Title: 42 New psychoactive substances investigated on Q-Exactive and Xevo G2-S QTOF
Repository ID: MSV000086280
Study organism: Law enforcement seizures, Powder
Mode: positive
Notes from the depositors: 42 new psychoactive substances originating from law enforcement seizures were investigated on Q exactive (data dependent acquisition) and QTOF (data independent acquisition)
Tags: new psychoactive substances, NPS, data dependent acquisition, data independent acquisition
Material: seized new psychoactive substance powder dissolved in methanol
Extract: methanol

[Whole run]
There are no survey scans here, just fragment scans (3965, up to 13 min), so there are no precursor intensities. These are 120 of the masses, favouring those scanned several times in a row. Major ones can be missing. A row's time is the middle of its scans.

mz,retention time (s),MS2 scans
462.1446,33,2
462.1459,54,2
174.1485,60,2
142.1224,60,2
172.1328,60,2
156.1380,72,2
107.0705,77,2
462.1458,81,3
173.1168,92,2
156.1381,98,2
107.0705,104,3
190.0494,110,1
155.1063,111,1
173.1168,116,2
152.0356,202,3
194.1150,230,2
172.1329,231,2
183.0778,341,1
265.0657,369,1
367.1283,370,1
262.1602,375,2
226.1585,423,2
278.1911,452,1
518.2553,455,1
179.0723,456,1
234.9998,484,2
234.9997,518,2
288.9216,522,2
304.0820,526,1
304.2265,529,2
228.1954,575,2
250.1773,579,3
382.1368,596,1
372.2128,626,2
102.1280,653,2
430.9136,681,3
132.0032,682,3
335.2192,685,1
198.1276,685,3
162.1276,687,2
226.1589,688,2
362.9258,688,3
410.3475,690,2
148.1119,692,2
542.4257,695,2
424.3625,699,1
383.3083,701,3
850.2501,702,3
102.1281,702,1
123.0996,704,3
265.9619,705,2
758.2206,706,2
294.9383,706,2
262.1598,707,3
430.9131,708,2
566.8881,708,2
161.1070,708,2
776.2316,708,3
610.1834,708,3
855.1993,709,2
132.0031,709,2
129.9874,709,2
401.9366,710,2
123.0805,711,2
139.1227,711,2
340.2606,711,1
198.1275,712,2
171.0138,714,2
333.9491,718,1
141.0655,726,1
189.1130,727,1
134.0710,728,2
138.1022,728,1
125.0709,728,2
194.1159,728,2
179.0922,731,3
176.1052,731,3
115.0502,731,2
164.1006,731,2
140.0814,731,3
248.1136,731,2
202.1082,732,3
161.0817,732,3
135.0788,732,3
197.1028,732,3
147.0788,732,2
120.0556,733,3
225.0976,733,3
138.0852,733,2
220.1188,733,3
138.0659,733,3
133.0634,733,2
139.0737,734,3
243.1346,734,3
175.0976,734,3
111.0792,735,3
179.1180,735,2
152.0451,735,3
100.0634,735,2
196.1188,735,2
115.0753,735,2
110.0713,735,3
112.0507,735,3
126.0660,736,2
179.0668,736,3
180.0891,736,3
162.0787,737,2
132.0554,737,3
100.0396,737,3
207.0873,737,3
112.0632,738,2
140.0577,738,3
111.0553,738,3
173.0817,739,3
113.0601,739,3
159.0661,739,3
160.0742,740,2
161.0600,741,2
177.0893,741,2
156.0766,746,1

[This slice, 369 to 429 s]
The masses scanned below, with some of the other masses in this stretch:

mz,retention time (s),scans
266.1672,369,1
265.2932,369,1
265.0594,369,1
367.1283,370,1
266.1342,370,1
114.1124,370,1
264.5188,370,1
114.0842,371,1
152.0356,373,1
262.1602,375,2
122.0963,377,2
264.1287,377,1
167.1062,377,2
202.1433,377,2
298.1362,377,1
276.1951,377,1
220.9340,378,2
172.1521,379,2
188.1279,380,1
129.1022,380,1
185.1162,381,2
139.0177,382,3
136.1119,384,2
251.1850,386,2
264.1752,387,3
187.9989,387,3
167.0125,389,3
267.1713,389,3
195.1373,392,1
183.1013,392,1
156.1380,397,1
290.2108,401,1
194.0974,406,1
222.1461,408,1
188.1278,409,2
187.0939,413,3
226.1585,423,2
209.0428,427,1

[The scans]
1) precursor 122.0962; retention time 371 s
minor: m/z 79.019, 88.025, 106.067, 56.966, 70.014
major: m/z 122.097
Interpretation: C8H12N+; most likely C8H11N as [M+H]+. No structure assigned.

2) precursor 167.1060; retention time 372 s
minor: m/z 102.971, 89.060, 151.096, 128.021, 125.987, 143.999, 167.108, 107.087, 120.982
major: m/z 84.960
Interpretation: Best ion formula, uncertain: C10H15O2+. May be an in-source fragment. Much of the strong signal is not assigned to this ion.

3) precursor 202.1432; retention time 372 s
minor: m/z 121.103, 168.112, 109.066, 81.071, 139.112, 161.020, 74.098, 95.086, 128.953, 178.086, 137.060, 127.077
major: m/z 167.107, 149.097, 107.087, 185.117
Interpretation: C10H20NO3+; most likely C10H16O3 as [M+NH4]+. No structure assigned.
Peak formulas, by exact mass:
81.071 C6H9+ (C4H11NO3 lost)
107.087 C8H11+
109.066 C7H9O+
121.103 C9H13+
139.112 C9H15O+ (CH5NO2 lost)
149.097 C10H13O+ (2 H2O + NH3 lost)
167.107 C10H15O2+ (H2O + NH3 lost)
185.117 C10H17O3+ (NH3 lost)
Ranked candidates for C10H16O3 [M+NH4]+:
CC(=O)CCCCC1CCC(=O)O1 (in silico): 17%
CC(=O)CCC1CC(=O)OC1(C)C: 3%
6,6-dimethyl-5-(2-oxopropyl)oxan-2-one, CC(=O)CC1CCC(=O)OC1(C)C: 3%
other: 77%

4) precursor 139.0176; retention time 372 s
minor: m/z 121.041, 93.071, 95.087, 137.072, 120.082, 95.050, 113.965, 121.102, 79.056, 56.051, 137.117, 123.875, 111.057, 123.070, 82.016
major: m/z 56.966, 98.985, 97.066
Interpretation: Probably not a sample metabolite as such: calcium adduct ion, CaC4H7N2O+. A better scan would help confirm this.

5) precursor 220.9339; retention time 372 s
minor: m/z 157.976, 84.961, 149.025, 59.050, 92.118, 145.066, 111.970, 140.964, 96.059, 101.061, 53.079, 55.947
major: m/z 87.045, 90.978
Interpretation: No formula scored well. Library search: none.

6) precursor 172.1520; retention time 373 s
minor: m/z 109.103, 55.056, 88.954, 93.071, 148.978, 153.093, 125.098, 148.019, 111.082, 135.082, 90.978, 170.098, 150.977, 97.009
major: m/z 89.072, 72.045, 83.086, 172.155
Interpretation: [M+H]+ of C9H18N2O; best candidate, uncertain: 3-Cyclohexyl-1,1-dimethylurea, CN(C)C(=O)NC1CCCCC1. The selected precursor is its M+1 isotope peak.

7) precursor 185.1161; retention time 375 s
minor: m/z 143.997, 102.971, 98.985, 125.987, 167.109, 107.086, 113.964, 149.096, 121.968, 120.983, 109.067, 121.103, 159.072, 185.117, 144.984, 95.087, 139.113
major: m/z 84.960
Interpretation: By mass alone: 109.067 C7H9O+, 107.086 C8H11+. No formula scored well. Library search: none.

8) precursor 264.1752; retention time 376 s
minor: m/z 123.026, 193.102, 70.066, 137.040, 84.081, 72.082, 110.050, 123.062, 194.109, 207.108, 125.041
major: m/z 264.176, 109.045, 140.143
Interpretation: C16H23FNO+; most likely C16H22FNO as [M+H]+. No structure assigned.
Peak formulas, by exact mass:
70.066 C4H8N+ (C12H15FO lost)
72.082 C4H10N+ (C12H13FO lost)
84.081 C5H10N+ (C11H13FO lost)
109.045 C7H6F+ (C9H17NO lost)
123.026 C7H4FO+ (C9H19N lost)
123.062 C8H8F+ (C8H15NO lost)
140.143 C9H18N+ (C7H5FO lost)
193.102 C12H14FO+ (C4H9N lost)
264.176 C16H23FNO+ precursor
Ranked candidates for C16H22FNO [M+H]+:
1-(4-fluorophenyl)-2-pyrrolidin-1-ylhexan-1-one, CCCCC(C(=O)c1ccc(F)cc1)N1CCCC1: 45%
other: 55%

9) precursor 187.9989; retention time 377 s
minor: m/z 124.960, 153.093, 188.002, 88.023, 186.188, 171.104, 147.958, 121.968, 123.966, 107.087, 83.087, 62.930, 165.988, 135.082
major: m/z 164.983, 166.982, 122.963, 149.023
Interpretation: Reads as inorganic or metal-containing ion.

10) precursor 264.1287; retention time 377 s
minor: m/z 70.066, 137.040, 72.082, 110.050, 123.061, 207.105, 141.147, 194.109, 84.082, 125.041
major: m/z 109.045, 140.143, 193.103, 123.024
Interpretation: By mass alone: 140.143 C9H18N+, 72.082 C4H10N+, 70.066 C4H8N+. No formula scored well. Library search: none.

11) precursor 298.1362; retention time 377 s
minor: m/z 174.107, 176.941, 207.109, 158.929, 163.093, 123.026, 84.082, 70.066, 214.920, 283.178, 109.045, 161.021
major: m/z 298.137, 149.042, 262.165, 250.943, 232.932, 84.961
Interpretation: By mass alone: 84.082 C5H10N+, 70.066 C4H8N+. No formula scored well. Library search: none.

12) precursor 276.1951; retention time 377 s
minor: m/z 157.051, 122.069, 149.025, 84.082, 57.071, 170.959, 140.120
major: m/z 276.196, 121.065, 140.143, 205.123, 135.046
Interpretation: [M+H]+ of C17H25NO2, probably 1-(4-methoxyphenyl)-2-pyrrolidin-1-ylhexan-1-one, CCCCC(C(=O)c1ccc(OC)cc1)N1CCCC1.
Peak formulas, by exact mass:
57.071 C4H9+ (piece *CCCC)
84.082 C5H10N+ (C12H16O2 lost)
121.065 C8H9O+ (C9H17NO lost)
135.046 C8H7O2+ methylenedioxybenzyl or methoxybenzoyl
140.143 C9H18N+ (piece *C(CCCC)N1CCCC1)
205.123 C13H17O2+ (piece *C(CCCC)C(=O)c1ccc(OC)cc1)
276.196 C17H26NO2+ precursor
Ranked candidates for C17H25NO2 [M+H]+:
1-(4-methoxyphenyl)-2-pyrrolidin-1-ylhexan-1-one, CCCCC(C(=O)c1ccc(OC)cc1)N1CCCC1: 76%
other: 24%

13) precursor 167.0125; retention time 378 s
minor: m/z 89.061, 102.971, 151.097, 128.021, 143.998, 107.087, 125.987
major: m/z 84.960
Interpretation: Reads as inorganic or metal-containing ion.

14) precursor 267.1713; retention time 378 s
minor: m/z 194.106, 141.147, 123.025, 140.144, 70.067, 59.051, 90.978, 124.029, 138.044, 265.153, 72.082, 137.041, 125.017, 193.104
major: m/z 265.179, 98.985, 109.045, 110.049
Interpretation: C12H28O4P+; most likely C12H27O4P as [M+H]+. No structure assigned. Much of the strong signal is not assigned to this ion.

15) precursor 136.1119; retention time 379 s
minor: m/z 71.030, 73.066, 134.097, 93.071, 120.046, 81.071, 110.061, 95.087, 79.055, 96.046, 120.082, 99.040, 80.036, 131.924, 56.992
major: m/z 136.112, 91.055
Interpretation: Ion formula C9H14N+; adduct and structure open.
Peak formulas, by exact mass:
79.055 C6H7+ (C3H7N lost)
81.071 C6H9+ (C3H5N lost)
91.055 C7H7+ (C2H7N lost)
93.071 C7H9+ (C2H5N lost)
95.087 C7H11+ (C2H3N lost)
120.082 C8H10N+ (CH4 lost)
136.112 C9H14N+ precursor

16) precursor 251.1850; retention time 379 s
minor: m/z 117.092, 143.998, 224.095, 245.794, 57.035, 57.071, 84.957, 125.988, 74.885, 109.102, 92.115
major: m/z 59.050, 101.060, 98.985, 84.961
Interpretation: C12H27O5+; most likely C12H26O5 as [M+H]+. No structure assigned.
Peak formulas, by exact mass:
57.035 C3H5O+
57.071 C4H9+ (C8H18O5 lost)
59.050 C3H7O+ (C9H20O4 lost)
101.060 C5H9O2+
109.102 C8H13+
117.092 C6H13O2+ (C6H14O3 lost)
Ranked candidates for C12H26O5 [M+H]+:
Tetrapropylene glycol, CC(O)COC(C)COC(C)COC(C)CO: 22%
CC(O)COC(C)COCC(C)OCC(C)O: 4%
other: 74%

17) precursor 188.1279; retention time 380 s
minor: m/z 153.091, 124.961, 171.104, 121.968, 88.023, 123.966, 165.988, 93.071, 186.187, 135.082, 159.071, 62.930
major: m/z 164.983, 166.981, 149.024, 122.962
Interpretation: C9H18NO3+; most likely C9H14O3 as [M+NH4]+. No structure assigned. Much of the strong signal is not assigned to this ion.

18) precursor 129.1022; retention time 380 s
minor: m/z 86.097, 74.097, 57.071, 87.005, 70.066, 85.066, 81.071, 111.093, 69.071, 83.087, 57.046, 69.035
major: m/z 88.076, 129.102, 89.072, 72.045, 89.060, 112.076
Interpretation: Ion formula C6H13N2O+; adduct and structure open.
Peak formulas, by exact mass:
57.071 C4H9+ (C2H4N2O lost)
70.066 C4H8N+ (C2H5NO lost)
72.045 C3H6NO+ (C3H7N lost)
74.097 C4H12N+ (C2HNO lost)
85.066 C5H9O+ (CH4N2 lost)
86.097 C5H12N+ (HNCO lost)
88.076 C4H10NO+ (C2H3N lost)
89.072 C3H9N2O+ (C3H4 lost)
112.076 C6H10NO+ (NH3 lost)
129.102 C6H13N2O+ precursor

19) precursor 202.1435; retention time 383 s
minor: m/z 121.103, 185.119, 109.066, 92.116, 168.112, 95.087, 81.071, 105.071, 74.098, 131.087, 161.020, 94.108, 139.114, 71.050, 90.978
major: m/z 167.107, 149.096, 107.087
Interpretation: C10H20NO3+; most likely C10H16O3 as [M+NH4]+. No structure assigned. Likely class: Lactones.
Peak formulas, by exact mass:
71.050 C4H7O+ (C6H13NO2 lost)
81.071 C6H9+ (C4H11NO3 lost)
95.087 C7H11+ (C3H9NO3 lost)
105.071 C8H9+
107.087 C8H11+
109.066 C7H9O+
121.103 C9H13+
131.087 C10H11+
139.114 C9H15O+ (CH5NO2 lost)
149.096 C10H13O+ (2 H2O + NH3 lost)
167.107 C10H15O2+ (H2O + NH3 lost)
185.119 C10H17O3+ (NH3 lost)
Ranked candidates for C10H16O3 [M+NH4]+:
CC(=O)CCCCC1CCC(=O)O1 (in silico): 17%
CC(=O)CCC1CC(=O)OC1(C)C: 3%
6,6-dimethyl-5-(2-oxopropyl)oxan-2-one, CC(=O)CC1CCC(=O)OC1(C)C: 3%
other: 77%

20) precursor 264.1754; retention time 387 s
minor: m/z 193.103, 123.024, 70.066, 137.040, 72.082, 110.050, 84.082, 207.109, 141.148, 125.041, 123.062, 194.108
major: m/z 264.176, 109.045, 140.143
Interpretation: C16H23FNO+; most likely C16H22FNO as [M+H]+. No structure assigned. Likely class: Organooxygen compounds.
Peak formulas, by exact mass:
70.066 C4H8N+ (C12H15FO lost)
72.082 C4H10N+ (C12H13FO lost)
84.082 C5H10N+ (C11H13FO lost)
109.045 C7H6F+ (C9H17NO lost)
140.143 C9H18N+ (C7H5FO lost)
193.103 C12H14FO+ (C4H9N lost)
264.176 C16H23FNO+ precursor
Ranked candidates for C16H22FNO [M+H]+:
1-(4-fluorophenyl)-2-pyrrolidin-1-ylhexan-1-one, CCCCC(C(=O)c1ccc(F)cc1)N1CCCC1: 45%
other: 55%

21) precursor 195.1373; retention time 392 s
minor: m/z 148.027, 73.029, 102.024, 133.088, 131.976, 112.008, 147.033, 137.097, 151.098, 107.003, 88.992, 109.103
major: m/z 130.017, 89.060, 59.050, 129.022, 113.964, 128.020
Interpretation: C12H19O2+; most likely C12H18O2 as [M+H]+. No structure assigned. Much of the strong signal is not assigned to this ion.

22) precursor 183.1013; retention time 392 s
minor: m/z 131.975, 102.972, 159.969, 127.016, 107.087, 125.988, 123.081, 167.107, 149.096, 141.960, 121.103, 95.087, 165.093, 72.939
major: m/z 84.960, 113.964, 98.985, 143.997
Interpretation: Best ion formula, uncertain: C10H15O3+. The call may need more than this one scan. Much of the strong signal is not assigned to this ion.

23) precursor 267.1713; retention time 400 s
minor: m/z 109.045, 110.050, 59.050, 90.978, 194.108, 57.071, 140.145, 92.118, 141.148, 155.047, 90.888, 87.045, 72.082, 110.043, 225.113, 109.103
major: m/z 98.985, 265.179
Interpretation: C12H28O4P+; most likely C12H27O4P as [M+H]+. No structure assigned.
Peak formulas, by exact mass:
57.071 C4H9+
59.050 C3H7O+
98.985 H4O4P+ (C12H24 lost)
Ranked candidates for C12H27O4P [M+H]+:
Tributyl phosphate, CCCCOP(=O)(OCCCC)OCCCC: 13%
Triisobutyl phosphate, CC(C)COP(=O)(OCC(C)C)OCC(C)C: 4%
other: 83%

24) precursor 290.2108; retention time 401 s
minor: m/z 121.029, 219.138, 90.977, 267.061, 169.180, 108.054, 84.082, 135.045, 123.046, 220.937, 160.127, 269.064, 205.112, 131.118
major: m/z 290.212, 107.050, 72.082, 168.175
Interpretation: C18H28NO2+; most likely C18H27NO2 as [M+H]+. No structure assigned.
Peak formulas, by exact mass:
72.082 C4H10N+
84.082 C5H10N+
107.050 C7H7O+ (C11H21NO lost)
121.029 C7H5O2+ (C11H23N lost)
135.045 C8H7O2+ (C10H21N lost)
168.175 C11H22N+ (C7H6O2 lost)
219.138 C14H19O2+ (C4H9N lost)
290.212 C18H28NO2+ precursor
Ranked candidates for C18H27NO2 [M+H]+:
CCCCCCC(C(=O)c1ccc(O)cc1)N1CCCC1 (in silico): 13%
other: 87%

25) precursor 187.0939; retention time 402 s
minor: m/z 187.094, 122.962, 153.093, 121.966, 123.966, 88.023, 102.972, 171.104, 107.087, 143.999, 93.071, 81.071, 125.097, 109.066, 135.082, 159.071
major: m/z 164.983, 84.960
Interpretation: No formula scored well. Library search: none.

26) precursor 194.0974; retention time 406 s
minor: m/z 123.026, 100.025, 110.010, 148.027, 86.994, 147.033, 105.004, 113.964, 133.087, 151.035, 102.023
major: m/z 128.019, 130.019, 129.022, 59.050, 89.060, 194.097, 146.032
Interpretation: Best ion formula, uncertain: C14H12N+. May be an in-source fragment. Much of the strong signal is not assigned to this ion.

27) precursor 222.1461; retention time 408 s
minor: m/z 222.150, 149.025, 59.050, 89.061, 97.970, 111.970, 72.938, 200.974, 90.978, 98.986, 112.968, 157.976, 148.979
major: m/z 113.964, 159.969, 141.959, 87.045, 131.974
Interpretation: By mass alone: 89.061 C4H9O2+, 87.045 C4H7O2+, 59.050 C3H7O+. No formula scored well. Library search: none.

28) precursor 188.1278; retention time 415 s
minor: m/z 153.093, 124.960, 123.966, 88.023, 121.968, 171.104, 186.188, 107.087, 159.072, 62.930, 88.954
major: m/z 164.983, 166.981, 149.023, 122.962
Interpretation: C9H18NO3+; most likely C9H14O3 as [M+NH4]+. No structure assigned. Much of the strong signal is not assigned to this ion.

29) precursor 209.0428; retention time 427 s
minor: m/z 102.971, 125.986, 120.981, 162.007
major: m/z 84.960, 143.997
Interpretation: Reads as inorganic or metal-containing ion.

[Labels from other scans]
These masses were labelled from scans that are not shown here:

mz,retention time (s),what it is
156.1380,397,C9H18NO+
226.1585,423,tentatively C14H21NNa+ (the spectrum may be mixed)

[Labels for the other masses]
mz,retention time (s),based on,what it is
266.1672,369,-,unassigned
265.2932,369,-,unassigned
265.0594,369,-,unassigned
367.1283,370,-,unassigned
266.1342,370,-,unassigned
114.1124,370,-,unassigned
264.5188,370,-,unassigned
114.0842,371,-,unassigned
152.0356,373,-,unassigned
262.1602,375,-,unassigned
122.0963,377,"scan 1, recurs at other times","probably C8H11N [M+H]+ (perhaps background, or a peak's tail)"
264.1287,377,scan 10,unassigned
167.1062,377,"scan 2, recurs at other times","tentatively C10H15O2+ (the spectrum may be mixed) (perhaps background, or a peak's tail)"
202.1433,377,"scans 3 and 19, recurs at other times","probably C10H16O3 [M+NH4]+ (perhaps background, or a peak's tail)"
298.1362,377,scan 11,unassigned
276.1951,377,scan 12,"likely 1-(4-methoxyphenyl)-2-pyrrolidin-1-ylhexan-1-one, C17H25NO2 [M+H]+"
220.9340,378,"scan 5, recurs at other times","unassigned (perhaps background, or a peak's tail)"
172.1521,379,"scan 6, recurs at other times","perhaps an isotope peak of C9H19N2O+ (perhaps background, or a peak's tail)"
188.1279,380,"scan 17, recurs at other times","probably C9H14O3 [M+NH4]+ (the spectrum may be mixed) (perhaps background, or a peak's tail)"
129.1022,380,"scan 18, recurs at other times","C6H13N2O+ (perhaps background, or a peak's tail)"
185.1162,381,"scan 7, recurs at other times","unassigned (perhaps background, or a peak's tail)"
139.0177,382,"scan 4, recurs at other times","probably a calcium adduct ion (perhaps background, or a peak's tail)"
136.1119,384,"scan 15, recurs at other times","C9H14N+ (perhaps background, or a peak's tail)"
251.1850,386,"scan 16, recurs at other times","probably C12H26O5 [M+H]+ (perhaps background, or a peak's tail)"
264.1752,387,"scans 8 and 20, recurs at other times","probably C16H22FNO [M+H]+ (perhaps background, or a peak's tail)"
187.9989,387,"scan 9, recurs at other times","probably an inorganic or metal-containing ion (perhaps background, or a peak's tail)"
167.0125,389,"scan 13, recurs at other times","probably an inorganic or metal-containing ion (perhaps background, or a peak's tail)"
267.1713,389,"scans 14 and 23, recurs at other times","probably C12H27O4P [M+H]+ (the spectrum may be mixed) (perhaps background, or a peak's tail)"
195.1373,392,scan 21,probably C12H18O2 [M+H]+ (the spectrum may be mixed)
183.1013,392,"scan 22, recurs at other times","tentatively C10H15O3+ (the spectrum may be mixed) (perhaps background, or a peak's tail)"
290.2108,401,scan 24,probably C18H27NO2 [M+H]+
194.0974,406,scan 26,tentatively C14H12N+ (the spectrum may be mixed)
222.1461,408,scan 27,unassigned
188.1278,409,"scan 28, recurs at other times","probably C9H14O3 [M+NH4]+ (the spectrum may be mixed) (perhaps background, or a peak's tail)"
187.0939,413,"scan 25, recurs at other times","unassigned (perhaps background, or a peak's tail)"
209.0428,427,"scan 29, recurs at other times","probably an inorganic or metal-containing ion (perhaps background, or a peak's tail)"